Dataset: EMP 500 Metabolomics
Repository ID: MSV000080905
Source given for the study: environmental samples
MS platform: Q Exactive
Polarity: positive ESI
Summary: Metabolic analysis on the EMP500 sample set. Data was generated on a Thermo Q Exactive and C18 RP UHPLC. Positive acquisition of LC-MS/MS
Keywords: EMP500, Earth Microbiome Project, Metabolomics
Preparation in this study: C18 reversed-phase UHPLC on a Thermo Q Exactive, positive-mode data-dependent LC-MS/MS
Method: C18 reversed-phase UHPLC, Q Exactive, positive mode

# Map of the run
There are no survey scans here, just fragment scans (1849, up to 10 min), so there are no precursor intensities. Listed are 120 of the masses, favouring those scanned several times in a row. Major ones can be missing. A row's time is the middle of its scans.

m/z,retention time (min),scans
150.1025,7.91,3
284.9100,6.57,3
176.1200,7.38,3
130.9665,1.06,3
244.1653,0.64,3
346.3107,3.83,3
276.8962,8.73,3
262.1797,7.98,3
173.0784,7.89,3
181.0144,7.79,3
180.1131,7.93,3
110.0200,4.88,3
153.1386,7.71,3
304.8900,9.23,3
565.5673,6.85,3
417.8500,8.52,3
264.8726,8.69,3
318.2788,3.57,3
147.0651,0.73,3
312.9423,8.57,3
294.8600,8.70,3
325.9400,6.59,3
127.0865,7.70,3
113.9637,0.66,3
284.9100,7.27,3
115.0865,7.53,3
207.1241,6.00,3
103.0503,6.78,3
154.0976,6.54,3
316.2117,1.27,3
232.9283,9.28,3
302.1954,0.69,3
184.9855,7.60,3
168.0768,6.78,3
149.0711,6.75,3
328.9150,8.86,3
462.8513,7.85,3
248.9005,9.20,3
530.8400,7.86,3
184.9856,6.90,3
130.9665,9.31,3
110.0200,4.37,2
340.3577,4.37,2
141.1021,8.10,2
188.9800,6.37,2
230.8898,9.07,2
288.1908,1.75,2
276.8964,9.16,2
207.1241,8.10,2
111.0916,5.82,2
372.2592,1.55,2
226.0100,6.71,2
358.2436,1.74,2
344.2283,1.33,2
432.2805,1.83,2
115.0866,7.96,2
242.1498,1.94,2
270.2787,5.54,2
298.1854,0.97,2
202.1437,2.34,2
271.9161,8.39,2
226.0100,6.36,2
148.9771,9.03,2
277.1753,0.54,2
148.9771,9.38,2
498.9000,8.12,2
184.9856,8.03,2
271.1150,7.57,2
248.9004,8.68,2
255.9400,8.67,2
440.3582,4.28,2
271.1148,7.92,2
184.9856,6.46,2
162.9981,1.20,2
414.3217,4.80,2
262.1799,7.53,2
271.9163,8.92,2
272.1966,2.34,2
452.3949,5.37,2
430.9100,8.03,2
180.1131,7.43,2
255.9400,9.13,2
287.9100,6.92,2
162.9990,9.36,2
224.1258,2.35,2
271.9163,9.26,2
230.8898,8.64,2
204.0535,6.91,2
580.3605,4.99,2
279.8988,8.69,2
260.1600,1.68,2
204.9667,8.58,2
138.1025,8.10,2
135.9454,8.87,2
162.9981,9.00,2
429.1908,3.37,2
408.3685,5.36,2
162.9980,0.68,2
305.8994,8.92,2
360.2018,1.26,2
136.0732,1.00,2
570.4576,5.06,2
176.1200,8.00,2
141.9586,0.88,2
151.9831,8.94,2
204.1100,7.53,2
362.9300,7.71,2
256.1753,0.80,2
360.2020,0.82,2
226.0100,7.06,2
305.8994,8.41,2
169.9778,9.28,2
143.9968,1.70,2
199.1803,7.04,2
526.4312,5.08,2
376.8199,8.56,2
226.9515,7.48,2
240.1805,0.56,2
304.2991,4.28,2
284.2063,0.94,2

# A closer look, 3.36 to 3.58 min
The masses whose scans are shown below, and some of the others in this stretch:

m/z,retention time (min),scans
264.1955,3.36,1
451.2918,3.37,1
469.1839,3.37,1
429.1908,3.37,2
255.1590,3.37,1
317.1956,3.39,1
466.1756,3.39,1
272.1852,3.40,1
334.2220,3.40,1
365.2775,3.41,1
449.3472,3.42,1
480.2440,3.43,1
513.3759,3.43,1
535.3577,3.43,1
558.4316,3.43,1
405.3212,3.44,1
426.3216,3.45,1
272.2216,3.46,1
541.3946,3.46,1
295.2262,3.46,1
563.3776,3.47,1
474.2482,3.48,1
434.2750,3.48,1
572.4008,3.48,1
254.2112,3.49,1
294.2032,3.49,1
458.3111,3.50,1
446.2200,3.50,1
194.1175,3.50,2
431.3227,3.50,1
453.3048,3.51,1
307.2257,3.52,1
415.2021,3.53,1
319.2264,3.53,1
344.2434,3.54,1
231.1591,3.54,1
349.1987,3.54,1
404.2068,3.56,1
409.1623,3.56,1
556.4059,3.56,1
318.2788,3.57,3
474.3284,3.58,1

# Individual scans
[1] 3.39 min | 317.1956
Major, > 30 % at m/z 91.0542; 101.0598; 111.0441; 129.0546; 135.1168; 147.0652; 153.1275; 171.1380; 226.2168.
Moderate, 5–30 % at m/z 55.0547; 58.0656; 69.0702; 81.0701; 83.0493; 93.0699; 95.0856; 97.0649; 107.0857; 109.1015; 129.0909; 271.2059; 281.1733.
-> C16H29O6+; most likely C16H28O6 as [M+H]+. No structure assigned. (p = 0.96).
Assigned peaks: 55.0547 C4H7+; 69.0702 C5H9+; 81.0701 C6H9+; 83.0493 C5H7O+; 91.0542 C7H7+; 93.0699 C7H9+; 95.0856 C7H11+; 97.0649 C6H9O+; 101.0598 C5H9O2+; 107.0857 C8H11+; 109.1015 C8H13+; 111.0441 C6H7O2+; 129.0546 C6H9O3+; 129.0909 C7H13O2+; 135.1168 C10H15+; 147.0652 C6H11O4+; 153.1275 C10H17O+; 171.1380 C10H19O2+

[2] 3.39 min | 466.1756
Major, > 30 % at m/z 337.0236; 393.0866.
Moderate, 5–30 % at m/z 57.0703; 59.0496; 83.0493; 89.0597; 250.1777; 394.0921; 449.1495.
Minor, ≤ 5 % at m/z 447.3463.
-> Precursor loses NH3 to 449.1495. By mass alone: 89.0597 C4H9O2+, 83.0493 C5H7O+, 59.0496 C3H7O+, 57.0703 C4H9+.

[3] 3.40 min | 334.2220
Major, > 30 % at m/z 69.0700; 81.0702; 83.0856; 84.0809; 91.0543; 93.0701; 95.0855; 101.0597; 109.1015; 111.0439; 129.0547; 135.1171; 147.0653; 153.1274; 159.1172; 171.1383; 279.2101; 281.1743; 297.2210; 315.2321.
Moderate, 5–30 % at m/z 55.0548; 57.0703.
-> Comes out with scan 1, and together they fit one molecule, C16H28O6, as [M+H]+ there and [M+NH4]+ here. The ion is then C16H32NO6+.
Assigned peaks: 55.0548 C4H7+; 57.0703 C4H9+; 69.0700 C5H9+; 81.0702 C6H9+; 83.0856 C6H11+; 91.0543 C7H7+; 93.0701 C7H9+; 95.0855 C7H11+; 101.0597 C5H9O2+; 109.1015 C8H13+; 111.0439 C6H7O2+; 129.0547 C6H9O3+; 135.1171 C10H15+; 147.0653 C6H11O4+; 153.1274 C10H17O+; 159.1172 C12H15+; 171.1383 C10H19O2+; 281.1743 C16H25O4+

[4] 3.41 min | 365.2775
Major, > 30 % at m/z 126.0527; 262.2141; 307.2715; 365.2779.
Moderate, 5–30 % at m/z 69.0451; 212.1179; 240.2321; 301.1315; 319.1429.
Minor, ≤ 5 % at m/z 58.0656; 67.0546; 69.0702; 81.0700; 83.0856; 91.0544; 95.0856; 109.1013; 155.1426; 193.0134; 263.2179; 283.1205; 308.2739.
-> [M+Na]+ of C19H38N2O3; probably Lauramidopropyl betaine, CCCCCCCCCCCC(=O)NCCC[N+](C)(C)CC(=O)[O-] or a near isomer. (p = 0.89).
Assigned peaks: 58.0656 C3H8N+; 67.0546 C5H7+; 69.0451 C3H5N2+; 69.0702 C5H9+; 81.0700 C6H9+; 83.0856 C6H11+; 91.0544 C7H7+; 95.0856 C7H11+; 109.1013 C8H13+; 126.0527 C4H9NNaO2+; 155.1426 C10H19O+; 240.2321 C15H30NO+; 262.2141 C15H29NNaO+; 307.2715 C17H36N2NaO+; 365.2779 C19H38N2NaO3+ (precursor)

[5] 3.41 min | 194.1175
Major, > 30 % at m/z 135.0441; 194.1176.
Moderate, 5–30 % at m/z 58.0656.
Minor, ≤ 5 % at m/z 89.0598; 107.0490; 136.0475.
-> C11H16NO2+; most likely C11H16NO2 as [M]+. No structure assigned. (p = 0.88).
Assigned peaks: 58.0656 C3H8N+; 107.0490 C7H7O+; 135.0441 C8H7O2+; 194.1176 C11H16NO2+ (precursor)
Possible structures for C11H16NO2 [M]+ (probability): (4-carboxyphenyl)methyl-trimethylazanium, C[N+](C)(C)Cc1ccc(C(=O)O)cc1 0.57; (3-carboxyphenyl)methyl-trimethylazanium, C[N+](C)(C)Cc1cccc(C(=O)O)c1 0.06; not listed 0.37

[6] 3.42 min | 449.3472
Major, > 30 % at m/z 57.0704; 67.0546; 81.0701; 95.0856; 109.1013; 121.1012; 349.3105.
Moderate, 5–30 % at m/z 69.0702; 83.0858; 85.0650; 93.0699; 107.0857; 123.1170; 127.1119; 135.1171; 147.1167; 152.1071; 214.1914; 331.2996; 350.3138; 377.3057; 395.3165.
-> Candidate ion formulas, none certain: C24H49O7+, score 0.79; C25H45N4O3+, score 0.09. If right, neutral C24H48O7, [M+H]+. Assuming C24H49O7+: assigned product ions: 395.3165 C24H43O4+, 377.3057 C24H41O3+, 349.3105 C23H41O2+, 331.2996 C23H39O+, 147.1167 C11H15+, 135.1171 C10H15+, 127.1119 C8H15O+, 123.1170 C9H15+, 121.1012 C9H13+, 109.1013 C8H13+, 107.0857 C8H11+, 95.0856 C7H11+, 93.0699 C7H9+, 85.0650 C5H9O+, 83.0858 C6H11+, 81.0701 C6H9+, 69.0702 C5H9+, 67.0546 C5H7+, 57.0704 C4H9+. Precursor loses 3 H2O to 395.3165.

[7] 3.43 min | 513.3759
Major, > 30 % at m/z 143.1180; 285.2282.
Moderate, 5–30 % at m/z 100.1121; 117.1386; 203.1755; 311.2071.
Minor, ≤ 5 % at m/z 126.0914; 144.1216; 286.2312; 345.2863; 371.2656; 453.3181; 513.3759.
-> Best ion formula, uncertain: C25H49N6O5+. This ion alone may not settle the call. (p = 0.73).
Assigned peaks: 100.1121 C6H14N+; 117.1386 C6H17N2+; 143.1180 C7H15N2O+; 203.1755 C10H23N2O2+; 285.2282 C14H29N4O2+; 311.2071 C15H27N4O3+; 513.3759 C25H49N6O5+ (precursor)

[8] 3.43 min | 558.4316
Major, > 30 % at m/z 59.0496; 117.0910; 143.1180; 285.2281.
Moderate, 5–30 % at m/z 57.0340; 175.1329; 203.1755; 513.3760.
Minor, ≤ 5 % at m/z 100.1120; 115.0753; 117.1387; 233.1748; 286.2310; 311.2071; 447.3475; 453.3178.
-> By mass alone: 143.1180 C7H15N2O+, 117.0910 C6H13O2+, 59.0496 C3H7O+, 57.0340 C3H5O+.

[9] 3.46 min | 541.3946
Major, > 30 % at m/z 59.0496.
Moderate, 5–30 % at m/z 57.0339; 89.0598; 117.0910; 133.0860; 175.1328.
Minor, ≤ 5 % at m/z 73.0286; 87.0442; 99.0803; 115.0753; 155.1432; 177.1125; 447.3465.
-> Level 2: PPG (9) | C27H56O10 | [M+H]+ | CC(O)COC(C)COC(C)COC(C)COC(C)COC(C)COC(C)COC(C)COC(C)CO.
Assigned peaks: 57.0339 C3H5O+; 59.0496 C3H7O+; 99.0803 C6H11O+; 115.0753 C6H11O2+; 117.0910 C6H13O2+; 175.1328 C9H19O3+

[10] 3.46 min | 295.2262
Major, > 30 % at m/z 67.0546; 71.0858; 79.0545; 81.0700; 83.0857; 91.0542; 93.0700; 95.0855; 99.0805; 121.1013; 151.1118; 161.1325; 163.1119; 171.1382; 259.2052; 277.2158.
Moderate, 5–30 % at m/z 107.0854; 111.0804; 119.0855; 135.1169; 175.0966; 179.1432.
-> A weak lead: FA 18:3;O, C18H30O3, [M+H]+. (p = 0.54).
Assigned peaks: 67.0546 C5H7+; 71.0858 C5H11+; 79.0545 C6H7+; 81.0700 C6H9+; 83.0857 C6H11+; 91.0542 C7H7+; 93.0700 C7H9+; 95.0855 C7H11+; 99.0805 C6H11O+; 107.0854 C8H11+; 111.0804 C7H11O+; 119.0855 C9H11+; 121.1013 C9H13+; 135.1169 C10H15+; 151.1118 C10H15O+; 161.1325 C12H17+; 163.1119 C11H15O+; 171.1382 C10H19O2+; 179.1432 C12H19O+; 259.2052 C18H27O+; 277.2158 C18H29O2+

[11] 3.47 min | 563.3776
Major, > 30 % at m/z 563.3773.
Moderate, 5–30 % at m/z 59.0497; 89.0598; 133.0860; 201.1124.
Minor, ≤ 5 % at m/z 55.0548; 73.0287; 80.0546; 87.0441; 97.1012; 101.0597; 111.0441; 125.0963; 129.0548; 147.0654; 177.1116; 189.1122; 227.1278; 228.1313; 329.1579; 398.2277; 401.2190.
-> Appears at about the same time as scan 9, and together they fit one molecule, C27H56O10, as [M+H]+ there and [M+Na]+ here. [M+Na]+ of C27H56O10, probably PPG (9), CC(O)COC(C)COC(C)COC(C)COC(C)COC(C)COC(C)COC(C)COC(C)CO. This ion alone may not settle the call. (p = 0.84).
Assigned peaks: 55.0548 C4H7+; 59.0497 C3H7O+; 73.0287 C3H5O2+; 87.0441 C4H7O2+; 89.0598 C4H9O2+ (*COC(C)CO); 97.1012 C7H13+; 101.0597 C5H9O2+; 111.0441 C6H7O2+; 125.0963 C8H13O+; 129.0548 C6H9O3+; 133.0860 C6H13O3+; 147.0654 C6H11O4+; 177.1116 C8H17O4+; 189.1122 C9H17O4+; 201.1124 C10H17O4+; 227.1278 C12H19O4+; 563.3773 C27H56NaO10+ (precursor)

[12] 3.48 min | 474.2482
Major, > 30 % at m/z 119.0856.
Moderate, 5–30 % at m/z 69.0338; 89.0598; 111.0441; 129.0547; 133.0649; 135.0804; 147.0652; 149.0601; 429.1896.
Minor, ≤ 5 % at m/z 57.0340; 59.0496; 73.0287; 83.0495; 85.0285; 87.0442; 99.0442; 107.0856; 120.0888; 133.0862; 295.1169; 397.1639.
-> Candidate ion formulas, none certain: C26H36NO7+, score 0.81. Assuming C26H36NO7+: fragments: 429.1896 C24H29O7+, 149.0601 C9H9O2+, 147.0652 C6H11O4+, 135.0804 C9H11O+, 133.0649 C9H9O+, 129.0547 C6H9O3+, 119.0856 C9H11+, 111.0441 C6H7O2+, 83.0495 C5H7O+, 69.0338 C4H5O+.

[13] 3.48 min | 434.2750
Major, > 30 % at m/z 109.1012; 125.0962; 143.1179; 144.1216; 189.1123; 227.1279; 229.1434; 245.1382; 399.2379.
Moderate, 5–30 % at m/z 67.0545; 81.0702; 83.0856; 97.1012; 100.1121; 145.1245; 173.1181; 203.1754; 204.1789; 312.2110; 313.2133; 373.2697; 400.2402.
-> Ion formula C21H40NO8+; adduct and structure open. (p = 0.98).
Assigned peaks: 67.0545 C5H7+; 81.0702 C6H9+; 83.0856 C6H11+; 97.1012 C7H13+; 109.1012 C8H13+; 125.0962 C8H13O+; 173.1181 C9H17O3+; 189.1123 C9H17O4+; 227.1279 C12H19O4+; 229.1434 C12H21O4+; 245.1382 C12H21O5+; 399.2379 C21H35O7+

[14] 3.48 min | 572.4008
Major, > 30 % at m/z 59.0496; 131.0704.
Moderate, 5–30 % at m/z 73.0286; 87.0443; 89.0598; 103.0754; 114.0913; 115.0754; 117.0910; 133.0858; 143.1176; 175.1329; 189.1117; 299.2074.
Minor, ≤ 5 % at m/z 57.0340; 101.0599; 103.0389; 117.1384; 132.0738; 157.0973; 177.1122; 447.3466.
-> C27H58NO11+; most likely C27H54O11 as [M+NH4]+. No structure assigned. A better scan would help confirm this. (p = 0.90).
Assigned peaks: 57.0340 C3H5O+; 59.0496 C3H7O+; 73.0286 C3H5O2+; 87.0443 C4H7O2+; 89.0598 C4H9O2+; 103.0754 C5H11O2+; 115.0754 C6H11O2+; 117.0910 C6H13O2+; 131.0704 C6H11O3+; 133.0858 C6H13O3+; 175.1329 C9H19O3+; 189.1117 C9H17O4+
Possible structures for C27H54O11 [M+NH4]+ (probability): CC(O)COC(C)COC(C)COC(C)COC(C)COC(C)COC(C)COC(C)COC(C)C(=O)O (in silico) 0.09; CC(O)COC(C)COC(C)COC(C)C(=O)OC(C)COC(C)COC(C)COC(C)COC(C)CO 0.07; CC(O)COC(C)COC(C)COC(C)COC(C)COC(C)COC(C)COC(C)COCCC(=O)O 0.07; not listed 0.77

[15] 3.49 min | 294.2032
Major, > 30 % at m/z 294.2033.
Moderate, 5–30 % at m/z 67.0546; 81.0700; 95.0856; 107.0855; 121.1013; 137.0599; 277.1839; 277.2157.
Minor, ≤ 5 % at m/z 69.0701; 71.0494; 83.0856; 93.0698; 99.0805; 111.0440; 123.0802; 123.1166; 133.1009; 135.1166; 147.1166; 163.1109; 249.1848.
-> C15H29NNaO3+; most likely C15H29NO3 as [M+Na]+. No structure assigned. This ion alone may not settle the call. (p = 0.87).
Assigned peaks: 67.0546 C5H7+; 69.0701 C5H9+; 71.0494 C4H7O+; 81.0700 C6H9+; 83.0856 C6H11+; 93.0698 C7H9+; 95.0856 C7H11+; 99.0805 C6H11O+; 107.0855 C8H11+; 111.0440 C6H7O2+; 121.1013 C9H13+; 123.0802 C8H11O+; 123.1166 C9H15+; 133.1009 C10H13+; 135.1166 C10H15+; 137.0599 C8H9O2+; 147.1166 C11H15+; 294.2033 C15H29NNaO3+ (precursor)

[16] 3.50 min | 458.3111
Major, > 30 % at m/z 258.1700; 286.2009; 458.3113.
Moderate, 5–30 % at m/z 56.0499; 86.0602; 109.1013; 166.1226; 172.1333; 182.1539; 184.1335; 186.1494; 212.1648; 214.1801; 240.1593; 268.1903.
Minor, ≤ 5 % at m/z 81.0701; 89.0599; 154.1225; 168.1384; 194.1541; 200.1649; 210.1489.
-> Best ion formula, uncertain: C24H44NO7+. A better scan would help confirm this. (p = 0.72).
Assigned peaks: 56.0499 C3H6N+; 81.0701 C6H9+; 86.0602 C4H8NO+; 109.1013 C8H13+; 154.1225 C9H16NO+; 166.1226 C10H16NO+; 168.1384 C10H18NO+; 172.1333 C9H18NO2+; 182.1539 C11H20NO+; 184.1335 C10H18NO2+; 186.1494 C10H20NO2+; 194.1541 C12H20NO+; 200.1649 C11H22NO2+; 210.1489 C12H20NO2+; 212.1648 C12H22NO2+; 214.1801 C12H24NO2+; 240.1593 C13H22NO3+; 258.1700 C13H24NO4+; 268.1903 C15H26NO3+; 286.2009 C15H28NO4+; 458.3113 C24H44NO7+ (precursor)

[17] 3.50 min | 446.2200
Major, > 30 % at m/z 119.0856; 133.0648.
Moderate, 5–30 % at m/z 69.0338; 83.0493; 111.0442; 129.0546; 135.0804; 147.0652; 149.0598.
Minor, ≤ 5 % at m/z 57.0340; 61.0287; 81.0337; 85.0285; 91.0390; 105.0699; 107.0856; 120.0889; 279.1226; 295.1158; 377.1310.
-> Candidate ion formulas, none certain: C21H36NO7S+, score 0.68. Assuming C21H36NO7S+: fragments: 149.0598 C9H9O2+, 147.0652 C6H11O4+, 135.0804 C9H11O+, 133.0648 C9H9O+, 129.0546 C6H9O3+, 119.0856 C9H11+, 111.0442 C6H7O2+, 85.0285 C4H5O2+, 83.0493 C5H7O+, 69.0338 C4H5O+.

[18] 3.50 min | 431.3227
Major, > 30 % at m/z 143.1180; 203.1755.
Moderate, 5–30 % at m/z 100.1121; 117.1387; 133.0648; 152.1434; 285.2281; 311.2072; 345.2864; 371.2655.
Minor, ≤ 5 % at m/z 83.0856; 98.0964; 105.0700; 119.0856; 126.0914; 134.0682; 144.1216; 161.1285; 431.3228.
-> C21H43N4O5+; most likely C21H42N4O5 as [M+H]+. No structure assigned. (p = 0.98).
Assigned peaks: 100.1121 C6H14N+; 117.1387 C6H17N2+; 126.0914 C7H12NO+; 133.0648 C9H9O+; 143.1180 C7H15N2O+; 152.1434 C10H18N+; 161.1285 C7H17N2O2+; 203.1755 C10H23N2O2+; 285.2281 C14H29N4O2+; 345.2864 C17H37N4O3+; 371.2655 C18H35N4O4+; 431.3228 C21H43N4O5+ (precursor)

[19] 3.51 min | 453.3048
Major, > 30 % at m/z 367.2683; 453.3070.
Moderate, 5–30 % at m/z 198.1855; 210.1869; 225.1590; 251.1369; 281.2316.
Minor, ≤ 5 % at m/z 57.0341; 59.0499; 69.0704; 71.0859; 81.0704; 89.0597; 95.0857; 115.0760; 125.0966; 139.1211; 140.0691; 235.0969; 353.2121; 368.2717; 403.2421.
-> Comes out with scan 18, and together they fit one molecule, C21H42N4O5, as [M+H]+ there and [M+Na]+ here. So this ion is probably C21H42N4NaO5+.
Assigned peaks: 57.0341 C3H5O+; 59.0499 C3H7O+; 69.0704 C5H9+; 71.0859 C5H11+; 81.0704 C6H9+; 95.0857 C7H11+; 115.0760 C6H11O2+; 125.0966 C8H13O+; 139.1211 C6H16N2Na+; 198.1855 C12H24NO+; 225.1590 C12H21N2O2+; 251.1369 C11H20N2NaO3+; 281.2316 C13H30N4NaO+; 367.2683 C17H36N4NaO3+; 453.3070 C21H42N4NaO5+ (precursor)

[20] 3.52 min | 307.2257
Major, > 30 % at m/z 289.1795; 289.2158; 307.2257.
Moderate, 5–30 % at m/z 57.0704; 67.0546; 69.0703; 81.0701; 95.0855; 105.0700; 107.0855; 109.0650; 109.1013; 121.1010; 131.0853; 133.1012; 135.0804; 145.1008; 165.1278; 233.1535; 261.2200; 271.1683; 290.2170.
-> Ion formula C19H31O3+; adduct and structure open. (p = 1.00).
Assigned peaks: 57.0704 C4H9+; 67.0546 C5H7+; 69.0703 C5H9+; 81.0701 C6H9+; 95.0855 C7H11+; 105.0700 C8H9+; 107.0855 C8H11+; 109.0650 C7H9O+; 109.1013 C8H13+; 121.1010 C9H13+; 131.0853 C10H11+; 133.1012 C10H13+; 135.0804 C9H11O+; 145.1008 C11H13+; 165.1278 C11H17O+; 233.1535 C15H21O2+; 289.2158 C19H29O2+; 307.2257 C19H31O3+ (precursor)

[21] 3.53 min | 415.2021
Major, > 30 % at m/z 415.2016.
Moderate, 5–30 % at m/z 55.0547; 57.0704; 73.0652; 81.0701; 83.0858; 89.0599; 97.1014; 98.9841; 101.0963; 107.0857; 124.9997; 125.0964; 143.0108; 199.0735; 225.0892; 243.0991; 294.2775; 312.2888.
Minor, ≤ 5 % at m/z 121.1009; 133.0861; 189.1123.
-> By mass alone: 133.0861 C6H13O3+, 125.0964 C8H13O+, 121.1009 C9H13+, 107.0857 C8H11+, 101.0963 C6H13O+, 97.1014 C7H13+, 89.0599 C4H9O2+, 83.0858 C6H11+, 81.0701 C6H9+, 73.0652 C4H9O+, 57.0704 C4H9+, 55.0547 C4H7+.

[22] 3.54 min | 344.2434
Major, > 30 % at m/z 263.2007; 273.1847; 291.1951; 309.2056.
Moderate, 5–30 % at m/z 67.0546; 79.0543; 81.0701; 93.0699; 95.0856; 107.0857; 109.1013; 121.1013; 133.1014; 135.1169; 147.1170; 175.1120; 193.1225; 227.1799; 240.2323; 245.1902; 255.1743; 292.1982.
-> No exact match. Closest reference: alprostadil, CCCCCC(O)C=CC1C(O)CC(=O)C1CCCCCCC(=O)O ([M+NH4]+ 372.2744), shifted by -28.0313 (-C2H4). Formula C18H30O5, [M+NH4]+. The link is tentative.
Assigned peaks: 67.0546 C5H7+; 79.0543 C6H7+; 81.0701 C6H9+; 93.0699 C7H9+; 95.0856 C7H11+; 107.0857 C8H11+; 109.1013 C8H13+; 121.1013 C9H13+; 133.1014 C10H13+; 135.1169 C10H15+; 175.1120 C12H15O+; 227.1799 C17H23+; 245.1902 C17H25O+; 255.1743 C18H23O+; 263.2007 C17H27O2+; 273.1847 C18H25O2+; 291.1951 C18H27O3+; 309.2056 C18H29O4+

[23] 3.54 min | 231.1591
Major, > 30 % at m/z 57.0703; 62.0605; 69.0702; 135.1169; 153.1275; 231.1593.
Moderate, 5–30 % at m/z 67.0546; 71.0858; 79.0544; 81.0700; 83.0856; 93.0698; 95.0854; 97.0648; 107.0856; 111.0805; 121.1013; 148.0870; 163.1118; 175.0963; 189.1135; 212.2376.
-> Tentatively 11-methoxy-11-oxoundecanoic acid, COC(=O)CCCCCCCCCC(=O)O or a related isomer (C12H22O4, [M+H]+). (p = 0.51).
Assigned peaks: 57.0703 C4H9+; 67.0546 C5H7+; 69.0702 C5H9+; 71.0858 C5H11+; 79.0544 C6H7+; 81.0700 C6H9+; 83.0856 C6H11+; 93.0698 C7H9+; 95.0854 C7H11+; 97.0648 C6H9O+; 107.0856 C8H11+; 111.0805 C7H11O+; 121.1013 C9H13+; 135.1169 C10H15+; 153.1275 C10H17O+; 163.1118 C11H15O+; 175.0963 C8H15O4+; 231.1593 C12H23O4+ (precursor)
Possible structures for C12H22O4 [M+H]+ (probability): 11-methoxy-11-oxoundecanoic acid, COC(=O)CCCCCCCCCC(=O)O 0.22; Dodecanedioic acid, O=C(O)CCCCCCCCCCC(=O)O 0.13; not listed 0.65

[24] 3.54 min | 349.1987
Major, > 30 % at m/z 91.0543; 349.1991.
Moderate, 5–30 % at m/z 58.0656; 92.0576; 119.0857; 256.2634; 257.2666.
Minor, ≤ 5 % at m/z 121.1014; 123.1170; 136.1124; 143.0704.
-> Comes out with scan 22, and the two masses fit one molecule, C18H30O5, as [M+NH4]+ there and [M+Na]+ here. That would make the ion C18H30NaO5+.
Assigned peaks: 91.0543 C7H7+; 119.0857 C9H11+; 143.0704 C7H11O3+; 349.1991 C18H30NaO5+ (precursor)

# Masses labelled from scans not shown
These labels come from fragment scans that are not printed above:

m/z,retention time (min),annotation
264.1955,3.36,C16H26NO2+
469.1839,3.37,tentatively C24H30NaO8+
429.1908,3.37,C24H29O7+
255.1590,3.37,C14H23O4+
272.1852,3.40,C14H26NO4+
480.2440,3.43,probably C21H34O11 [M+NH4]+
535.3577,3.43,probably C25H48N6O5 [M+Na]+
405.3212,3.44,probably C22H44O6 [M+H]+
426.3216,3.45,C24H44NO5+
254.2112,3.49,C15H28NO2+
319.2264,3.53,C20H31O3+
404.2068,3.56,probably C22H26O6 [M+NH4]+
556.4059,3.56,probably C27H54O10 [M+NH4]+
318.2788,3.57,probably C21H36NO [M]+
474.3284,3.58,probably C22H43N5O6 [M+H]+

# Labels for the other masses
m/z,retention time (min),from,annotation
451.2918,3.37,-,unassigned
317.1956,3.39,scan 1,probably C16H28O6 [M+H]+
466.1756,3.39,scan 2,unassigned
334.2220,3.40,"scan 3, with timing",probably [M+NH4]+ of the molecule that gives 317.1956 (C16H28O6)
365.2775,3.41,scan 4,"likely Lauramidopropyl betaine or an isomer, C19H38N2O3 [M+Na]+, usually a lab contaminant"
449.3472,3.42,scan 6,unassigned
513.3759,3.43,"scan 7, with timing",probably [M+H]+ of the molecule that gives 535.3577 (C25H48N6O5)
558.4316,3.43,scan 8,unassigned
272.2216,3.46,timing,probably [M+H]+ of the molecule that gives 294.2032 (C15H29NO3)
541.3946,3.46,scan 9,"putatively PPG (9), C27H56O10 [M+H]+, usually a lab contaminant"
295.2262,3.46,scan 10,"tentatively FA 18:3;O, C18H30O3 [M+H]+"
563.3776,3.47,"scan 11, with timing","probably [M+Na]+ of the molecule that gives 541.3946 (putatively PPG (9)), usually a lab contaminant"
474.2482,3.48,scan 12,unassigned
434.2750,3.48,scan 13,C21H40NO8+
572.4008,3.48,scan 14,probably C27H54O11 [M+NH4]+
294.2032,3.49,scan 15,probably C15H29NO3 [M+Na]+
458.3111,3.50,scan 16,tentatively C24H44NO7+
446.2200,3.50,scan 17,unassigned
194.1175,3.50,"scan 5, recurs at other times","probably C11H16NO2 [M]+ (perhaps background, or a peak's tail)"
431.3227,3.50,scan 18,probably C21H42N4O5 [M+H]+
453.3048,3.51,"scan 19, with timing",probably [M+Na]+ of the molecule that gives 431.3227 (C21H42N4O5)
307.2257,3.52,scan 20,C19H31O3+
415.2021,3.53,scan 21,unassigned
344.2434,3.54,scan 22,probably C18H30O5 [M+NH4]+
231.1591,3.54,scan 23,"tentatively 11-methoxy-11-oxoundecanoic acid or an isomer, C12H22O4 [M+H]+"
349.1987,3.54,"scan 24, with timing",probably [M+Na]+ of the molecule that gives 344.2434 (C18H30O5)
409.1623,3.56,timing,probably [M+Na]+ of the molecule that gives 404.2068 (C22H26O6)

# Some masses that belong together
- At 3.39 min, 2 masses probably come from one molecule, C16H28O6: 317.1956 [M+H]+ and 334.2220 [M+NH4]+.
- At 3.43 min, 2 masses probably come from one molecule, C25H48N6O5: 535.3577 [M+Na]+ and 513.3759 [M+H]+.
- At 3.46 min, 2 masses probably come from one molecule, putatively PPG (9) (C27H56O10), usually a lab contaminant: 541.3946 [M+H]+ and 563.3776 [M+Na]+.
- At 3.49 min, 2 masses probably come from one molecule, C15H29NO3: 294.2032 [M+Na]+ and 272.2216 [M+H]+.
- At 3.50 min, 2 masses probably come from one molecule, C21H42N4O5: 431.3227 [M+H]+ and 453.3048 [M+Na]+.
- At 3.54 min, 2 masses probably come from one molecule, C18H30O5: 344.2434 [M+NH4]+ and 349.1987 [M+Na]+.
- At 3.56 min, 2 masses probably come from one molecule, C22H26O6: 404.2068 [M+NH4]+ and 409.1623 [M+Na]+.